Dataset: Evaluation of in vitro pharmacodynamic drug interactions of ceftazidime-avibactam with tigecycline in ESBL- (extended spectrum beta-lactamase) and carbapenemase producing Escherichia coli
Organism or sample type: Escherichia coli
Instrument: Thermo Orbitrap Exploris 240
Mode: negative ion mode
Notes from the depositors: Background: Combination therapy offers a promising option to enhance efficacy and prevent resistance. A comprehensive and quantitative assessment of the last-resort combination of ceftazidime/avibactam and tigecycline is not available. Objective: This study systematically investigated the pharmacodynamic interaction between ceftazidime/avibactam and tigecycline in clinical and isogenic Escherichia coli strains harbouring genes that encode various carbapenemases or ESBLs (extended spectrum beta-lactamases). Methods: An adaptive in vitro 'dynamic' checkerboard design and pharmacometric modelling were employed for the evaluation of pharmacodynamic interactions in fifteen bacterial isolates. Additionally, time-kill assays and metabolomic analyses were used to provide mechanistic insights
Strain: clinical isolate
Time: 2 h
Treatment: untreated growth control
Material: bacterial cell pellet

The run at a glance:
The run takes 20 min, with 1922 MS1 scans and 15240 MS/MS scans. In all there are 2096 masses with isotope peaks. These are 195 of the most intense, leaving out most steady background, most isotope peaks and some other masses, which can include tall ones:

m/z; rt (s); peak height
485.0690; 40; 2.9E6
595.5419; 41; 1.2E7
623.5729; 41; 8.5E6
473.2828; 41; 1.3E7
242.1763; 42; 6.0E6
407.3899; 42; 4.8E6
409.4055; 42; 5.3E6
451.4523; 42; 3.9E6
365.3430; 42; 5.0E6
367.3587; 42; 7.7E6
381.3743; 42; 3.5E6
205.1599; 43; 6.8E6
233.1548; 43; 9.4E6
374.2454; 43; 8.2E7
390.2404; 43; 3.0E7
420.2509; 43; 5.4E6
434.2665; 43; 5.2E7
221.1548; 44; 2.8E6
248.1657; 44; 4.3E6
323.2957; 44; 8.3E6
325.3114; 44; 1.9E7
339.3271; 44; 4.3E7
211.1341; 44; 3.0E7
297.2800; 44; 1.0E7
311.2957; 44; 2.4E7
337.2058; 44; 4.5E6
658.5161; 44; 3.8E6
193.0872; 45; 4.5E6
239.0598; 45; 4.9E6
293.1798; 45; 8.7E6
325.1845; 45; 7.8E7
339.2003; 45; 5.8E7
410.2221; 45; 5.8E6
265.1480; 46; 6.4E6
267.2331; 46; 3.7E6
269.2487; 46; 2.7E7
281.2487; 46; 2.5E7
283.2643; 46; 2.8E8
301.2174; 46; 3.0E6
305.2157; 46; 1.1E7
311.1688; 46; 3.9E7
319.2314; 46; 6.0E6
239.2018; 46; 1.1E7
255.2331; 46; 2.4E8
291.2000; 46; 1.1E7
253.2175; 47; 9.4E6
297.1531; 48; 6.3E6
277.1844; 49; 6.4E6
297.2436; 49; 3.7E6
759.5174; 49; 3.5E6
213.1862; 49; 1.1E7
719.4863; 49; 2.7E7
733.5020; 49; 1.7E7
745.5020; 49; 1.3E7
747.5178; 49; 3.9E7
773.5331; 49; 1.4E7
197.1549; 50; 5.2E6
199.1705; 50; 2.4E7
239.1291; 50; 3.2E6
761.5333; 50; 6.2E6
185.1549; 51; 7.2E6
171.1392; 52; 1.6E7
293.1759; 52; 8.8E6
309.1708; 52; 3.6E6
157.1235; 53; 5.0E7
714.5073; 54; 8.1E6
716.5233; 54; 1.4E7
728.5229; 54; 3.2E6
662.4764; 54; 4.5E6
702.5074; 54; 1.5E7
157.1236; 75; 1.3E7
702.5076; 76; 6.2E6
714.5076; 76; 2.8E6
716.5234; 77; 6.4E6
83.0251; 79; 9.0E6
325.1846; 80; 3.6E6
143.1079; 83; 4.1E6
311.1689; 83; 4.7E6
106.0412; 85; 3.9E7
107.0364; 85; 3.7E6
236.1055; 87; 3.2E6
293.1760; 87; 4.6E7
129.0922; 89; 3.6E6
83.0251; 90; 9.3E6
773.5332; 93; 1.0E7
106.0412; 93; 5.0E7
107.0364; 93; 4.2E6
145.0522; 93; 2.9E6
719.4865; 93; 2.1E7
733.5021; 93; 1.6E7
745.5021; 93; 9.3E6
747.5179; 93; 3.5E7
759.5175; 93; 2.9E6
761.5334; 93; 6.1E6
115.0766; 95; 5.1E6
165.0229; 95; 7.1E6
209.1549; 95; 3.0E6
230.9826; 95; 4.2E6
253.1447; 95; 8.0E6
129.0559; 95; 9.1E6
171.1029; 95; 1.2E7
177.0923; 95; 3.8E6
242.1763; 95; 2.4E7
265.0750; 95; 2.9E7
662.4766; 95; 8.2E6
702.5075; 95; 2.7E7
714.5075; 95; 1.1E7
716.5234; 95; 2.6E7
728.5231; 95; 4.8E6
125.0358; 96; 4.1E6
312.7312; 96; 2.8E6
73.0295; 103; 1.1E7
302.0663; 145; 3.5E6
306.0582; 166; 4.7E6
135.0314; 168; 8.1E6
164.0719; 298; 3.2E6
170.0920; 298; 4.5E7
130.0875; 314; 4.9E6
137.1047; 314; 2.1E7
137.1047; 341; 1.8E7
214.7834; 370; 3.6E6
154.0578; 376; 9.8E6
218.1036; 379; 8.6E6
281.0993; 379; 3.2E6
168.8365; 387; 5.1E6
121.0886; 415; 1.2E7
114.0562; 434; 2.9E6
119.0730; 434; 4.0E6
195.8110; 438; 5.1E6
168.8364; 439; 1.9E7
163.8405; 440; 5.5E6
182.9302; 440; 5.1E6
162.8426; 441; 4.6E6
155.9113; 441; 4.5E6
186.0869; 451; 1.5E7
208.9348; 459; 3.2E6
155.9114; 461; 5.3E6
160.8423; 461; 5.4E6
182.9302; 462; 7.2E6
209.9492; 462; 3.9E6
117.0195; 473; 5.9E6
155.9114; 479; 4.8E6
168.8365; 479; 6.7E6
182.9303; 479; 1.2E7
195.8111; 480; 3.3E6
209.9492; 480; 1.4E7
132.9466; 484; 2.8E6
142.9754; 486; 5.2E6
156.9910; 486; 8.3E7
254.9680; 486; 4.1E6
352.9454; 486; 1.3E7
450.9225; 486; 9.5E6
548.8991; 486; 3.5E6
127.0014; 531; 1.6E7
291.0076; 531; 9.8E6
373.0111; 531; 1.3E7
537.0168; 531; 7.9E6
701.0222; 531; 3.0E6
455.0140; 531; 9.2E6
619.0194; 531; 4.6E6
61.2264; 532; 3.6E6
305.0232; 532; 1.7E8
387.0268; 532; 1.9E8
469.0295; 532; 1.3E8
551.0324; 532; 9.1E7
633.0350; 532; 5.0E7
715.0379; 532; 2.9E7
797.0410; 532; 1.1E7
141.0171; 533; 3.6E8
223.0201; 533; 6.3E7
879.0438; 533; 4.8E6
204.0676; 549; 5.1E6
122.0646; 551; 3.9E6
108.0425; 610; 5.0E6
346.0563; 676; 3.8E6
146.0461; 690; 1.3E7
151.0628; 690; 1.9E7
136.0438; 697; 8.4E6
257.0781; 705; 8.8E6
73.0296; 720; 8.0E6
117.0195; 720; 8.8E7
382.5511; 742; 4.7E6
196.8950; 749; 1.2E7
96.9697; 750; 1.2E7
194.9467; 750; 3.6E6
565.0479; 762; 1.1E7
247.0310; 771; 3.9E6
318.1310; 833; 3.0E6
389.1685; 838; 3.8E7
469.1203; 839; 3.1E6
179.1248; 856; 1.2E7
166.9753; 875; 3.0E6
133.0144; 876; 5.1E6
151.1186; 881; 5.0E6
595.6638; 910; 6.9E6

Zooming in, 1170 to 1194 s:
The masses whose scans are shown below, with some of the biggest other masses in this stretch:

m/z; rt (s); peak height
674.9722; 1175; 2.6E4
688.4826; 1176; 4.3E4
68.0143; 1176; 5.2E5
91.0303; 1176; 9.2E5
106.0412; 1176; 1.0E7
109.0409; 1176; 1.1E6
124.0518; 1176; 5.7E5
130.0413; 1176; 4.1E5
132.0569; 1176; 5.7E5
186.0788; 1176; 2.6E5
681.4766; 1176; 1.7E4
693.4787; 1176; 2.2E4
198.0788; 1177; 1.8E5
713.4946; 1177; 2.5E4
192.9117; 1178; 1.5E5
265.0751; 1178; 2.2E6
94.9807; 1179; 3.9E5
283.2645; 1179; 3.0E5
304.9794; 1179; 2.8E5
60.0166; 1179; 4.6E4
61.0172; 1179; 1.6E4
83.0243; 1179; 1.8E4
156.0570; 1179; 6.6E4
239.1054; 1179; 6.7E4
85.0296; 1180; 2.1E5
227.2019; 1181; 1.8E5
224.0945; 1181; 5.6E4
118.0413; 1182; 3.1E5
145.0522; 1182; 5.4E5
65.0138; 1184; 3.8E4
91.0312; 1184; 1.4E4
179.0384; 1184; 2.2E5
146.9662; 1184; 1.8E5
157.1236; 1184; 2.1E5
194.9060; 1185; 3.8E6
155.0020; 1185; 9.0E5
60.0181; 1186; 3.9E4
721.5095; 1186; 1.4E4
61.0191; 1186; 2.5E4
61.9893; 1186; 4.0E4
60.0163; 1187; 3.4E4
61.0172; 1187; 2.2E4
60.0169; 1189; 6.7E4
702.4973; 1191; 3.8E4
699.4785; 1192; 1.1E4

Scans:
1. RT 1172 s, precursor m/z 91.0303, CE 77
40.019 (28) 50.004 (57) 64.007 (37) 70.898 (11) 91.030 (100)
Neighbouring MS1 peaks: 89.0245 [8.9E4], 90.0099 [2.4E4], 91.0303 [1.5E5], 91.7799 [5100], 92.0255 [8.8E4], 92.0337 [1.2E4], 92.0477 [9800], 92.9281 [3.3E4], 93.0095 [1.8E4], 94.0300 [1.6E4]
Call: Composition C5H3N2-; not identified further. Confidence 0.97.
Peak assignments: 50.004 C3N- (loss of C2H3N); 64.007 C3N2-•; 91.030 precursor

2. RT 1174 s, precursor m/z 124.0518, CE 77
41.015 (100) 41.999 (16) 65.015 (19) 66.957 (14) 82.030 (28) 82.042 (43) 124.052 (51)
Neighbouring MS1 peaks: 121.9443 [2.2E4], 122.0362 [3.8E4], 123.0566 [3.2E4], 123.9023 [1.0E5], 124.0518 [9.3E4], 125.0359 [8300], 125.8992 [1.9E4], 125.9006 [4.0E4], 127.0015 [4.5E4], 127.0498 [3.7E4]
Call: Composition C5H6N3O-; not identified further. Confidence 1.00.
Peak assignments: 41.999 CNO- (loss of C4H6N2); 65.015 C3HN2- (loss of C2H5NO); 82.030 C4H4NO- (loss of CH2N2); 82.042 C3H4N3- (loss of C2H2O); 124.052 precursor

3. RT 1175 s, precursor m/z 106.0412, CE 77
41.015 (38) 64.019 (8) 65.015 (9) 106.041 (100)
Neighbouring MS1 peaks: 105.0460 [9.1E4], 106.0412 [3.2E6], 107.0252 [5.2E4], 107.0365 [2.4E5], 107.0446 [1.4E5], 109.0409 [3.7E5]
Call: Likely formula C5H5N3 ([M-H]-, ion C5H4N3-). Confidence 0.90.
Ranked candidates for C5H5N3 [M-H]-: 5-ethynyl-1H-imidazol-2-amine, C#Cc1cnc(N)[nH]1 (0.10); CC(CC#N)=NC#N (in silico) (0.04); other (0.86)
Peak assignments: 64.019 C4H2N- (loss of CH2N2); 65.015 C3HN2- (loss of C2H3N); 106.041 precursor

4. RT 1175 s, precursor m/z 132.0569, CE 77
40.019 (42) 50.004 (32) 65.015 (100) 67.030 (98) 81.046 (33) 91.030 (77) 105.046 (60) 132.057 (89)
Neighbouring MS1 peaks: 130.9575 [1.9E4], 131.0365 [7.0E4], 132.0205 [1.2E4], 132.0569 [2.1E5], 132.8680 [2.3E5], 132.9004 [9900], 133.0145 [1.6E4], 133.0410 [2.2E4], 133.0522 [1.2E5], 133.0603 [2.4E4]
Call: Likely formula C7H7N3 ([M-H]-, ion C7H6N3-). Confidence 0.98.
Ranked candidates for C7H7N3 [M-H]-: imidazo[1,2-a]pyridin-5-amine, Nc1cccc2nccn12 (0.09); 1-(1H-pyrrol-2-yl)imidazole, c1c[nH]c(-n2ccnc2)c1 (0.08); 1-(1H-pyrrol-3-yl)imidazole, c1cn(-c2cc[nH]c2)cn1 (0.03); other (0.80)
Peak assignments: 40.019 C2H2N- (loss of C5H4N2); 50.004 C3N- (loss of C4H6N2); 65.015 C3HN2- (loss of C4H5N); 67.030 C3H3N2- (loss of C4H3N); 91.030 C5H3N2- (loss of C2H3N); 105.046 C6H5N2- (loss of HCN); 132.057 precursor

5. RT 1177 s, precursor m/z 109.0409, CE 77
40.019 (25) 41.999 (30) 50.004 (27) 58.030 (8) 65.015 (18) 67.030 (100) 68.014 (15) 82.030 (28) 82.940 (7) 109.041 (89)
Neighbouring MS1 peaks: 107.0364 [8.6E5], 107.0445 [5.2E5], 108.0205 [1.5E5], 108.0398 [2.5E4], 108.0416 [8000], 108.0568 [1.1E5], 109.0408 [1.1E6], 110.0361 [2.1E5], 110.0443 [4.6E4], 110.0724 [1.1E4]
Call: Likely formula C5H6N2O ([M-H]-, ion C5H5N2O-). Confidence 0.99.
Ranked candidates for C5H6N2O [M-H]-: N-[(Z)-2-cyanoethenyl]acetamide, CC(=O)NC=CC#N (0.30); N-(1-cyanoethenyl)acetamide, C=C(C#N)NC(C)=O (0.08); other (0.62)
Peak assignments: 40.019 C2H2N- (loss of C3H3NO); 41.999 CNO- (loss of C4H5N); 50.004 C3N- (loss of C2H5NO); 65.015 C3HN2- (loss of C2H4O); 67.030 C3H3N2- (loss of C2H2O); 68.014 C3H2NO- (loss of C2H3N); 82.030 C4H4NO- (loss of HCN); 109.041 precursor

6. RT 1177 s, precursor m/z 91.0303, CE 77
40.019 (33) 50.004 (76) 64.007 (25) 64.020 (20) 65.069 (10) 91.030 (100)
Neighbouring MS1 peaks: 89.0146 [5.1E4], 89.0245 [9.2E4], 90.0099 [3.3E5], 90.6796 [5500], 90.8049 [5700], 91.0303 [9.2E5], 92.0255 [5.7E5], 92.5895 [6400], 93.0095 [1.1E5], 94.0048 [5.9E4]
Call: Composition C5H3N2-; not identified further. Confidence 1.00.
Peak assignments: 50.004 C3N- (loss of C2H3N); 64.007 C3N2-•; 64.020 C4H2N- (loss of HCN); 91.030 precursor

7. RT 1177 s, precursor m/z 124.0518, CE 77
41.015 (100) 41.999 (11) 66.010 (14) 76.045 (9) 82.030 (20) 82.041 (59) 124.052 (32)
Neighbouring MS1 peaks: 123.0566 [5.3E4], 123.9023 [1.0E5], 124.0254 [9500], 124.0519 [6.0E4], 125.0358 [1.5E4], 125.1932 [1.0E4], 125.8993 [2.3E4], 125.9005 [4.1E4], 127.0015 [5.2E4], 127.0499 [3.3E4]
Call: Likely formula C5H7N3O ([M-H]-, ion C5H6N3O-). Confidence 0.99.
Ranked candidates for C5H7N3O [M-H]-: CC1=NC(=N)NC(=O)C1 (in silico) (0.06); 6-amino-2-imino-3H-pyridin-4-ol, N=C1CC(O)=CC(N)=N1 (0.04); other (0.90)
Peak assignments: 41.999 CNO- (loss of C4H6N2); 82.030 C4H4NO- (loss of CH2N2); 82.041 C3H4N3- (loss of C2H2O); 124.052 precursor

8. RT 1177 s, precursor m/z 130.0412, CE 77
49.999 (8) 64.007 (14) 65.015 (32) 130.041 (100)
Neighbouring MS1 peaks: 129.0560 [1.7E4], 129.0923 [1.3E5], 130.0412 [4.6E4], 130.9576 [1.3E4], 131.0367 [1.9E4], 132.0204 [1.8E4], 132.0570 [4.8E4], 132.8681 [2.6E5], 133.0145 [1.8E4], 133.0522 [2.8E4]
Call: Likely formula C7H5N3 ([M-H]-, ion C7H4N3-). Confidence 0.99.
Ranked candidates for C7H5N3 [M-H]-: 2-(1,3-dihydropyrrol-2-ylidene)propanedinitrile, N#CC(C#N)=C1CC=CN1 (0.12); other (0.88)
Peak assignments: 64.007 C3N2-•; 65.015 C3HN2- (loss of C4H3N); 130.041 precursor

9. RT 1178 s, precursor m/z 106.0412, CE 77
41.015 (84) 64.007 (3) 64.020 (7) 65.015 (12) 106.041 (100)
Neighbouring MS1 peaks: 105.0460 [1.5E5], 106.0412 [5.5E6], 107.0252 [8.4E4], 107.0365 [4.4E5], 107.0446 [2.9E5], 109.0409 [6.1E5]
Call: Composition C5H4N3-; not identified further. Confidence 1.00.
Peak assignments: 64.020 C4H2N- (loss of CH2N2); 65.015 C3HN2- (loss of C2H3N); 106.041 precursor

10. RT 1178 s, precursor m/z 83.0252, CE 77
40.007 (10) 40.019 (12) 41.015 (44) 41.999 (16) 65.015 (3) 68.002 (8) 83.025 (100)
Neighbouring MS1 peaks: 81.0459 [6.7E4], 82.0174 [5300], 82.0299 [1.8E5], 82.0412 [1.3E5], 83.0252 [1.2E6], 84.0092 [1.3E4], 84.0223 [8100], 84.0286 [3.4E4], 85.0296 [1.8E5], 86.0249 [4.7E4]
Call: Composition C3H3N2O-; not identified further. Confidence 1.00.
Peak assignments: 40.019 C2H2N- (loss of HNCO); 41.999 CNO- (loss of C2H3N); 65.015 C3HN2- (loss of H2O); 68.002 C2N2O-•; 83.025 precursor

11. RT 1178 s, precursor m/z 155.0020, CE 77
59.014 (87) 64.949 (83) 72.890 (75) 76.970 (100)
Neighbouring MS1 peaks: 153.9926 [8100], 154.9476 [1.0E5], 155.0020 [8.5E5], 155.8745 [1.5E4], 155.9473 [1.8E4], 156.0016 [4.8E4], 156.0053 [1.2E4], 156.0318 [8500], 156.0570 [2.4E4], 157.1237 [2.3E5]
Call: Composition C3H7O5S-; not identified further. Confidence 0.91.
Ranked candidates for C3H8O5S [M-H]-: methyl 2,2-dihydroxyethanesulfonate, COS(=O)(=O)CC(O)O (0.10); LLQ, O=S(=O)(O)CC(O)CO (0.03); other (0.87)
Peak assignments: 59.014 C2H3O2- (loss of CH4O3S); 76.970 CHO2S- (loss of C2H6O3)

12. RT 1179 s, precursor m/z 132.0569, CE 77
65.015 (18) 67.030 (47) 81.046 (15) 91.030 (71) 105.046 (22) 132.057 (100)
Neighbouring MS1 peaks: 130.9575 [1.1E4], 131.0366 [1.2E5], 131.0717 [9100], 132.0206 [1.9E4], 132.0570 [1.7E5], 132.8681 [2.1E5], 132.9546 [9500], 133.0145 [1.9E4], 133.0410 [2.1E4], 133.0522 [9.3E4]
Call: Likely formula C7H7N3 ([M-H]-, ion C7H6N3-). Confidence 0.99.
Ranked candidates for C7H7N3 [M-H]-: imidazo[1,2-a]pyridin-5-amine, Nc1cccc2nccn12 (0.09); 1-(1H-pyrrol-2-yl)imidazole, c1c[nH]c(-n2ccnc2)c1 (0.08); 1-(1H-pyrrol-3-yl)imidazole, c1cn(-c2cc[nH]c2)cn1 (0.03); other (0.80)
Peak assignments: 65.015 C3HN2- (loss of C4H5N); 67.030 C3H3N2- (loss of C4H3N); 91.030 C5H3N2- (loss of C2H3N); 105.046 C6H5N2- (loss of HCN); 132.057 precursor

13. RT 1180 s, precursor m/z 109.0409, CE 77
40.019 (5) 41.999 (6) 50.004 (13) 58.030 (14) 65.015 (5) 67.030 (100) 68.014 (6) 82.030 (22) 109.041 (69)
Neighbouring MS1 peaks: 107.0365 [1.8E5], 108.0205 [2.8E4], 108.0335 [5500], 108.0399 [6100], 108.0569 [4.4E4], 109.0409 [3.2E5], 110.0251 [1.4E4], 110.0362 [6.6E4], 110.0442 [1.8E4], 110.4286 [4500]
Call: Likely formula C5H6N2O ([M-H]-, ion C5H5N2O-). Confidence 0.99.
Ranked candidates for C5H6N2O [M-H]-: N-[(Z)-2-cyanoethenyl]acetamide, CC(=O)NC=CC#N (0.30); N-(1-cyanoethenyl)acetamide, C=C(C#N)NC(C)=O (0.08); other (0.62)
Peak assignments: 40.019 C2H2N- (loss of C3H3NO); 41.999 CNO- (loss of C4H5N); 50.004 C3N- (loss of C2H5NO); 65.015 C3HN2- (loss of C2H4O); 67.030 C3H3N2- (loss of C2H2O); 68.014 C3H2NO- (loss of C2H3N); 82.030 C4H4NO- (loss of HCN); 109.041 precursor

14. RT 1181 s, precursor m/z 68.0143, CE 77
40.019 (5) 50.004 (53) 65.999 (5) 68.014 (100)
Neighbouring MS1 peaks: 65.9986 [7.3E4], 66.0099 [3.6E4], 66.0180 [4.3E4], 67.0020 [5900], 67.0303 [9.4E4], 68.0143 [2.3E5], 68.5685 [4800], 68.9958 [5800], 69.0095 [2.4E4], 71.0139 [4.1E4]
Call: Elutes with scan 5, which has this ion among its fragments, so it may be a piece formed before the scan. From this scan alone: Likely formula C3H3NO ([M-H]-, ion C3H2NO-). Confidence 0.87.
Ranked candidates for C3H3NO [M-H]-: Propiolamide, C#CC(N)=O (0.04); 3-oxopropanenitrile, N#CCC=O (0.04); Acetyl cyanide, CC(=O)C#N (0.03); ON=c1cc1 (in silico) (0.03); 2-aminocycloprop-2-en-1-one, Nc1cc1=O (0.03); other (0.83)
Peak assignments: 40.019 C2H2N- (loss of CO); 50.004 C3N- (loss of H2O); 68.014 precursor

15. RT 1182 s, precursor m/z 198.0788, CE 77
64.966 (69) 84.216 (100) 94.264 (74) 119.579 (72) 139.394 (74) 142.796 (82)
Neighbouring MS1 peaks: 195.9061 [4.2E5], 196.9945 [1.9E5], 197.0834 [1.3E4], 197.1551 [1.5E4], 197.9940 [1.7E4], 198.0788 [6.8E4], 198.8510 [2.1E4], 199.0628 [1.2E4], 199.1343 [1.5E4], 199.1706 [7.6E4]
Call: Composition C10H8N5-; not identified further. A better scan would help confirm this. Much of the strong signal is not assigned to this ion.

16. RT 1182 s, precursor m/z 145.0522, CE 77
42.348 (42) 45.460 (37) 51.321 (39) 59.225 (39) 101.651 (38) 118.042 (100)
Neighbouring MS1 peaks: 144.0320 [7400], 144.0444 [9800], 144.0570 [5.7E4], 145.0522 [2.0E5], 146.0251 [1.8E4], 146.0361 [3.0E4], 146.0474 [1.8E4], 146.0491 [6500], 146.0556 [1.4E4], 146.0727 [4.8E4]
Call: Composition C7H5N4-; not identified further. A better scan would help confirm this. Much of the strong signal is not assigned to this ion.

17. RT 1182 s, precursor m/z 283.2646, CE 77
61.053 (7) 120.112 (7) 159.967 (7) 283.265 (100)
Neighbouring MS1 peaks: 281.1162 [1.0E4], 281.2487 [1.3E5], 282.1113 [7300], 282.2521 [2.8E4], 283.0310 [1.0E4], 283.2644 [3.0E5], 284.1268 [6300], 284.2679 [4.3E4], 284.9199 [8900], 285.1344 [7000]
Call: Composition C18H35O2-; not identified further.

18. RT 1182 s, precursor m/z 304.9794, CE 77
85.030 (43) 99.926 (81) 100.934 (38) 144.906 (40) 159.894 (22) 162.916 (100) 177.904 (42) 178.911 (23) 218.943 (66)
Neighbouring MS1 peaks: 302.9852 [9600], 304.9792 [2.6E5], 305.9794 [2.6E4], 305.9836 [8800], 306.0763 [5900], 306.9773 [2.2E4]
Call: Likely inorganic or metal-containing ion. Confidence 0.80.

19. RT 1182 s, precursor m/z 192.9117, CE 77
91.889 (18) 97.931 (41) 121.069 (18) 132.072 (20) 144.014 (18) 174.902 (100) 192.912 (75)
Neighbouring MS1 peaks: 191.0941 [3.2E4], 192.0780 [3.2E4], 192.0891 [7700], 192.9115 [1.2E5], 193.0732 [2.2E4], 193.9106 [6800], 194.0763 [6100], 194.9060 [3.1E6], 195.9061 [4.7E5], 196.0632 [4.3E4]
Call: Likely inorganic or metal-containing ion. Confidence 0.65.

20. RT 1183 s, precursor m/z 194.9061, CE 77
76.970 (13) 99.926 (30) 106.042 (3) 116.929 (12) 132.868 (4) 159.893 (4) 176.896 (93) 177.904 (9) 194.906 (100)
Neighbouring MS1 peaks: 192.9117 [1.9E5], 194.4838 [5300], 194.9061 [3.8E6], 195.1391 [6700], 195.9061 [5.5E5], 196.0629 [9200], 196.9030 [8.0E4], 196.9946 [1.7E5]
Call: Likely inorganic or metal-containing ion. Confidence 0.80.

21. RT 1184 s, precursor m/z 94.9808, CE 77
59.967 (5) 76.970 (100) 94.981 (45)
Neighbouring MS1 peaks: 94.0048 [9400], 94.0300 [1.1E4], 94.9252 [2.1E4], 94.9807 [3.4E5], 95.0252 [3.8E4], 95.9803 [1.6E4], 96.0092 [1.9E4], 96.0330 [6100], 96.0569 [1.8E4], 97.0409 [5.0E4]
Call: Composition CH3O3S-; not identified further. A better scan would help confirm this. Confidence 0.94.
Ranked candidates for CH4O3S [M-H]-: C=S(=O)(O)O (0.05); Methanesulfonic acid, CS(=O)(=O)O (0.05); other (0.90)
Peak assignments: 76.970 CHO2S- (loss of H2O); 94.981 precursor

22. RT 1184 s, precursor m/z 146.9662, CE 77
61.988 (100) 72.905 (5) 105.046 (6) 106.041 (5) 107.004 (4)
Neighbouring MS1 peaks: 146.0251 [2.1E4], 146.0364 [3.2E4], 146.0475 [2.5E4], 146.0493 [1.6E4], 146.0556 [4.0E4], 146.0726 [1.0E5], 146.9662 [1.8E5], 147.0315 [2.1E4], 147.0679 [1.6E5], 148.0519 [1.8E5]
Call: Unknown. The spectrum may be mixed.

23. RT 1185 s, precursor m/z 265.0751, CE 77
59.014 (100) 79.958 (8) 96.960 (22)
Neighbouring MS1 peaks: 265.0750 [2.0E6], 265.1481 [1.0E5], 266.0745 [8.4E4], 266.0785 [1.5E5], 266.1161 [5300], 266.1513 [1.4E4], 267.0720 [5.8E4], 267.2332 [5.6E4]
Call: Composition C10H17O6S-; not identified further. A better scan would help confirm this. Confidence 0.91.
Peak assignments: 59.014 C2H3O2-; 96.960 HO4S-

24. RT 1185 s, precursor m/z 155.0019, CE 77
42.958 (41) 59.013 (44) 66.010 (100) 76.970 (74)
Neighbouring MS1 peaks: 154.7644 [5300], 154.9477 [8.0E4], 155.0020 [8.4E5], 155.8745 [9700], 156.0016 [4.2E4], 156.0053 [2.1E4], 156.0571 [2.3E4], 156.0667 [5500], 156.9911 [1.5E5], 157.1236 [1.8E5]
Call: Composition C3H7O5S-; not identified further. A better scan would help confirm this.

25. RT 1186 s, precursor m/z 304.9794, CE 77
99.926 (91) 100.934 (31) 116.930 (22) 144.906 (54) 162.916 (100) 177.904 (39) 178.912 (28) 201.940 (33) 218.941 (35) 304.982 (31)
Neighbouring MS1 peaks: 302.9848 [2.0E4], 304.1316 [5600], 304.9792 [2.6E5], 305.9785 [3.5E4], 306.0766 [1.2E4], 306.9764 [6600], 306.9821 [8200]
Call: Likely inorganic or metal-containing ion. Confidence 0.80.

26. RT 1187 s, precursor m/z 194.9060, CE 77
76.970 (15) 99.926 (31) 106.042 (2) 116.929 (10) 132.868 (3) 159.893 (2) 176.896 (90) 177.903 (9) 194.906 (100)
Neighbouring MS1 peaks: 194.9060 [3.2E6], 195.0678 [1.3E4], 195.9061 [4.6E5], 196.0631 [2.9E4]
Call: Likely inorganic or metal-containing ion. Confidence 0.80.

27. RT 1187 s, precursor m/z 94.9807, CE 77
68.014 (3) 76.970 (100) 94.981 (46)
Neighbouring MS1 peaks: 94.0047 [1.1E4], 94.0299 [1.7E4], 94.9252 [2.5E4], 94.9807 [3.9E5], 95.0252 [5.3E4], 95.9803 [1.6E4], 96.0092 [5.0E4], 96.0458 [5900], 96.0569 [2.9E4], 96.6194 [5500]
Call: Composition CH3O3S-; not identified further. A better scan would help confirm this. Confidence 0.95.
Ranked candidates for CH4O3S [M-H]-: Methanesulfonic acid, CS(=O)(=O)O (0.23); C=S(=O)(O)O (0.05); hydroxymethanesulfinic acid, O=S(O)CO (0.03); other (0.69)
Peak assignments: 76.970 CHO2S- (loss of H2O); 94.981 precursor

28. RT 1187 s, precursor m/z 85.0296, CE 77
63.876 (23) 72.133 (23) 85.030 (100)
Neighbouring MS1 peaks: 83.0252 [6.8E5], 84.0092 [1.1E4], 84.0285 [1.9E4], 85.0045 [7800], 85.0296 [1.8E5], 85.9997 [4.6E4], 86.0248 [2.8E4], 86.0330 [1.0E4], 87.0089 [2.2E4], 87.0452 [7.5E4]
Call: Composition C4H5O2-; not identified further. A better scan would help confirm this.

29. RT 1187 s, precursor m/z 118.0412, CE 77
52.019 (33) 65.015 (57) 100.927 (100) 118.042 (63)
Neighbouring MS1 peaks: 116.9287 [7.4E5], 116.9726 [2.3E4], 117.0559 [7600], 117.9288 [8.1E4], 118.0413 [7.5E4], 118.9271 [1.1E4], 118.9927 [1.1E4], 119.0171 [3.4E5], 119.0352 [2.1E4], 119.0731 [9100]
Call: Ion formula probably C6H4N3-. The spectrum may be mixed.

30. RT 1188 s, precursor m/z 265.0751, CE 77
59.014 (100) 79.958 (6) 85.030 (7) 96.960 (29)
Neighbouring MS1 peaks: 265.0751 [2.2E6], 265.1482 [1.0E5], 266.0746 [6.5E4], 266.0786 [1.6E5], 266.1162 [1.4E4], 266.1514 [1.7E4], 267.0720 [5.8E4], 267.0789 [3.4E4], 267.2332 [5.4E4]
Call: Composition C10H17O6S-; not identified further. A better scan would help confirm this. Confidence 0.93.
Peak assignments: 59.014 C2H3O2-; 85.030 C4H5O2-; 96.960 HO4S-

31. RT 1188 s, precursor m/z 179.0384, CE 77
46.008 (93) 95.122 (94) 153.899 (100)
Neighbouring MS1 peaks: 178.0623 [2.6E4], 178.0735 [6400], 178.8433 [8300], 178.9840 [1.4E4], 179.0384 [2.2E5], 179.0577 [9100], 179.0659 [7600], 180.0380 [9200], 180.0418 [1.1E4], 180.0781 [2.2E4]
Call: Composition C6H11O4S-; not identified further. A better scan would help confirm this. Much of the strong signal is not assigned to this ion.

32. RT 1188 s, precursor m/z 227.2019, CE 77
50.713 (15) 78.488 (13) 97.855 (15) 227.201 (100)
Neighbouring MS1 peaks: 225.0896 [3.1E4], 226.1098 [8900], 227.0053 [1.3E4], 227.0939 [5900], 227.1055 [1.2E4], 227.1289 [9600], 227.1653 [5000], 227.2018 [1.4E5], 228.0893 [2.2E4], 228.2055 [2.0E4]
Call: Ion formula probably C14H27O2-. A better scan would help confirm this.

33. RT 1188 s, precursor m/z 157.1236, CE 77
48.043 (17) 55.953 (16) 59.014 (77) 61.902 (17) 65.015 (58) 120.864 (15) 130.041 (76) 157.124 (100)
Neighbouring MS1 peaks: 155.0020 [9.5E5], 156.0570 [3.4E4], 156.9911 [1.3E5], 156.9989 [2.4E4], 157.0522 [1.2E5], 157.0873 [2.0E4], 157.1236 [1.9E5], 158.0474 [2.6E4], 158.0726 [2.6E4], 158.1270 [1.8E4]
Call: Likely formula C9H18O2 ([M-H]-, ion C9H17O2-). The spectrum may be mixed.

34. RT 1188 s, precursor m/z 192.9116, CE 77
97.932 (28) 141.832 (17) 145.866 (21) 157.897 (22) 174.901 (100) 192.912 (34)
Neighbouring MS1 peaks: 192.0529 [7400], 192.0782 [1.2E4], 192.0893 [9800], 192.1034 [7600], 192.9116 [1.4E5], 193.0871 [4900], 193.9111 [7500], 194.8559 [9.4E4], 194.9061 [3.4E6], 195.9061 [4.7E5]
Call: Likely inorganic or metal-containing ion. Confidence 0.65.

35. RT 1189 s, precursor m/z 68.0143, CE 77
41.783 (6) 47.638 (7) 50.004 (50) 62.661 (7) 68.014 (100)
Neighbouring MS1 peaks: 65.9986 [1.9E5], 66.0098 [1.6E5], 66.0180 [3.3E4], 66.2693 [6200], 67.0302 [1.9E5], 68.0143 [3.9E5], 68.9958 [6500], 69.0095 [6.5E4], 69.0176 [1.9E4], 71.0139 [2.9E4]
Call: Elutes with scan 5, which has this ion among its fragments, so it may be a piece formed before the scan. Going by this scan only: Likely formula C3H3NO ([M-H]-, ion C3H2NO-). A better scan would help confirm this. Confidence 0.85.
Peak assignments: 50.004 C3N- (loss of H2O); 68.014 precursor

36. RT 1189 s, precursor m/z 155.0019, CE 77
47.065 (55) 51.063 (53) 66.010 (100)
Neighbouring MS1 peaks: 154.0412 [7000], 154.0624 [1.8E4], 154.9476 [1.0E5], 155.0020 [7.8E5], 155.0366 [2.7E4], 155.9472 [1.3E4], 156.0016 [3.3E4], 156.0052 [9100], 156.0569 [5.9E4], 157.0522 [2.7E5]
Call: Ion formula probably C3H7O5S-. A better scan would help confirm this.

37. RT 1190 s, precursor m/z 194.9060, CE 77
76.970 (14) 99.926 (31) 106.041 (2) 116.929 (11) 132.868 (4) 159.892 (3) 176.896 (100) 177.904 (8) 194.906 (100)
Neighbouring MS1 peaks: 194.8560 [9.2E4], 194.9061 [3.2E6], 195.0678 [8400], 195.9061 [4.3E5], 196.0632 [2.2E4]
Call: Likely inorganic or metal-containing ion. Confidence 0.80.

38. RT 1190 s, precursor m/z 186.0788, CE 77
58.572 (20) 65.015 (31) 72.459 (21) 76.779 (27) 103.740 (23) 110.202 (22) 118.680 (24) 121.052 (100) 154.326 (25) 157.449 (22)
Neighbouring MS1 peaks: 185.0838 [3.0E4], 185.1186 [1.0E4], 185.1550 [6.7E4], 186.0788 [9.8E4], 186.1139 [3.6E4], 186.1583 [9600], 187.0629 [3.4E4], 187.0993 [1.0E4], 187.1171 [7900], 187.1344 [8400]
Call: Composition C9H8N5-; not identified further. Much of the strong signal is not assigned to this ion.

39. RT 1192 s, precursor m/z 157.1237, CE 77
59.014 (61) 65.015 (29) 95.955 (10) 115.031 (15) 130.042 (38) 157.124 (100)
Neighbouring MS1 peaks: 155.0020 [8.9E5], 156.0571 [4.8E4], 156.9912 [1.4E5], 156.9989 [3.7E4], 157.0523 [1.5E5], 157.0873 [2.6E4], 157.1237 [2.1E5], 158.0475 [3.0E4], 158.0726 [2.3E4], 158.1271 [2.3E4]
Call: Likely formula C9H18O2 ([M-H]-, ion C9H17O2-). The spectrum may be mixed.

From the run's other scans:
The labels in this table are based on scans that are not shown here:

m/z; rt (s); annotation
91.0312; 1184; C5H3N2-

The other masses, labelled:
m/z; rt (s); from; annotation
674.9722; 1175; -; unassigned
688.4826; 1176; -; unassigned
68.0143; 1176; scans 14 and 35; probably C3H3NO [M-H]-
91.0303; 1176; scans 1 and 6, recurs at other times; C5H3N2- (perhaps background, or a peak's tail)
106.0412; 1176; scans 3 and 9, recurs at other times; probably C5H5N3 [M-H]- (perhaps background, or a peak's tail)
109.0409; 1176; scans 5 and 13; probably C5H6N2O [M-H]-
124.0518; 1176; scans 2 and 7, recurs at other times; probably C5H7N3O [M-H]- (perhaps background, or a peak's tail)
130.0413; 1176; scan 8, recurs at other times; probably C7H5N3 [M-H]- (perhaps background, or a peak's tail)
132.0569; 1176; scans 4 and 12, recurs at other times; probably C7H7N3 [M-H]- (perhaps background, or a peak's tail)
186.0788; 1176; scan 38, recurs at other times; probably C9H8N5- (the spectrum may be mixed) (perhaps background, or a peak's tail)
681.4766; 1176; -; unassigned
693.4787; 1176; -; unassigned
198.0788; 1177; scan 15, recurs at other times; probably C10H8N5- (the spectrum may be mixed) (perhaps background, or a peak's tail)
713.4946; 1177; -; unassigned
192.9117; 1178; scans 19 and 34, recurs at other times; probably an inorganic or metal-containing ion (perhaps background, or a peak's tail)
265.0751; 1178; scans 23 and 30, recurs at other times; probably C10H17O6S- (perhaps background, or a peak's tail)
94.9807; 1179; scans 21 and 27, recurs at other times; probably CH3O3S- (perhaps background, or a peak's tail)
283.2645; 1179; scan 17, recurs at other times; probably C18H35O2- (perhaps background, or a peak's tail)
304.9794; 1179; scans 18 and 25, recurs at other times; probably an inorganic or metal-containing ion (perhaps background, or a peak's tail)
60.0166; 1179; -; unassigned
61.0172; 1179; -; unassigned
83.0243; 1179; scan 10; C3H3N2O-
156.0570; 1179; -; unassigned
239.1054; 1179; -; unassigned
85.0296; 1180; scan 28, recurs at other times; probably C4H5O2- (perhaps background, or a peak's tail)
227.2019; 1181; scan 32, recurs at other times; tentatively C14H27O2- (perhaps background, or a peak's tail)
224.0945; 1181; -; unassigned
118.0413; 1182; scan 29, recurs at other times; tentatively C6H4N3- (the spectrum may be mixed) (perhaps background, or a peak's tail)
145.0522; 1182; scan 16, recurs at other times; probably C7H5N4- (the spectrum may be mixed) (perhaps background, or a peak's tail)
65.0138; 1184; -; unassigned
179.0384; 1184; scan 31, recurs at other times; probably C6H11O4S- (the spectrum may be mixed) (perhaps background, or a peak's tail)
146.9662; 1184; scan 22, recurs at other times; unassigned (perhaps background, or a peak's tail)
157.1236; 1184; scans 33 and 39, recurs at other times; probably C9H18O2 [M-H]- (the spectrum may be mixed) (perhaps background, or a peak's tail)
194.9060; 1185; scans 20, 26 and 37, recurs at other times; probably an inorganic or metal-containing ion (perhaps background, or a peak's tail)
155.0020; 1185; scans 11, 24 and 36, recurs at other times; C3H7O5S- (perhaps background, or a peak's tail)
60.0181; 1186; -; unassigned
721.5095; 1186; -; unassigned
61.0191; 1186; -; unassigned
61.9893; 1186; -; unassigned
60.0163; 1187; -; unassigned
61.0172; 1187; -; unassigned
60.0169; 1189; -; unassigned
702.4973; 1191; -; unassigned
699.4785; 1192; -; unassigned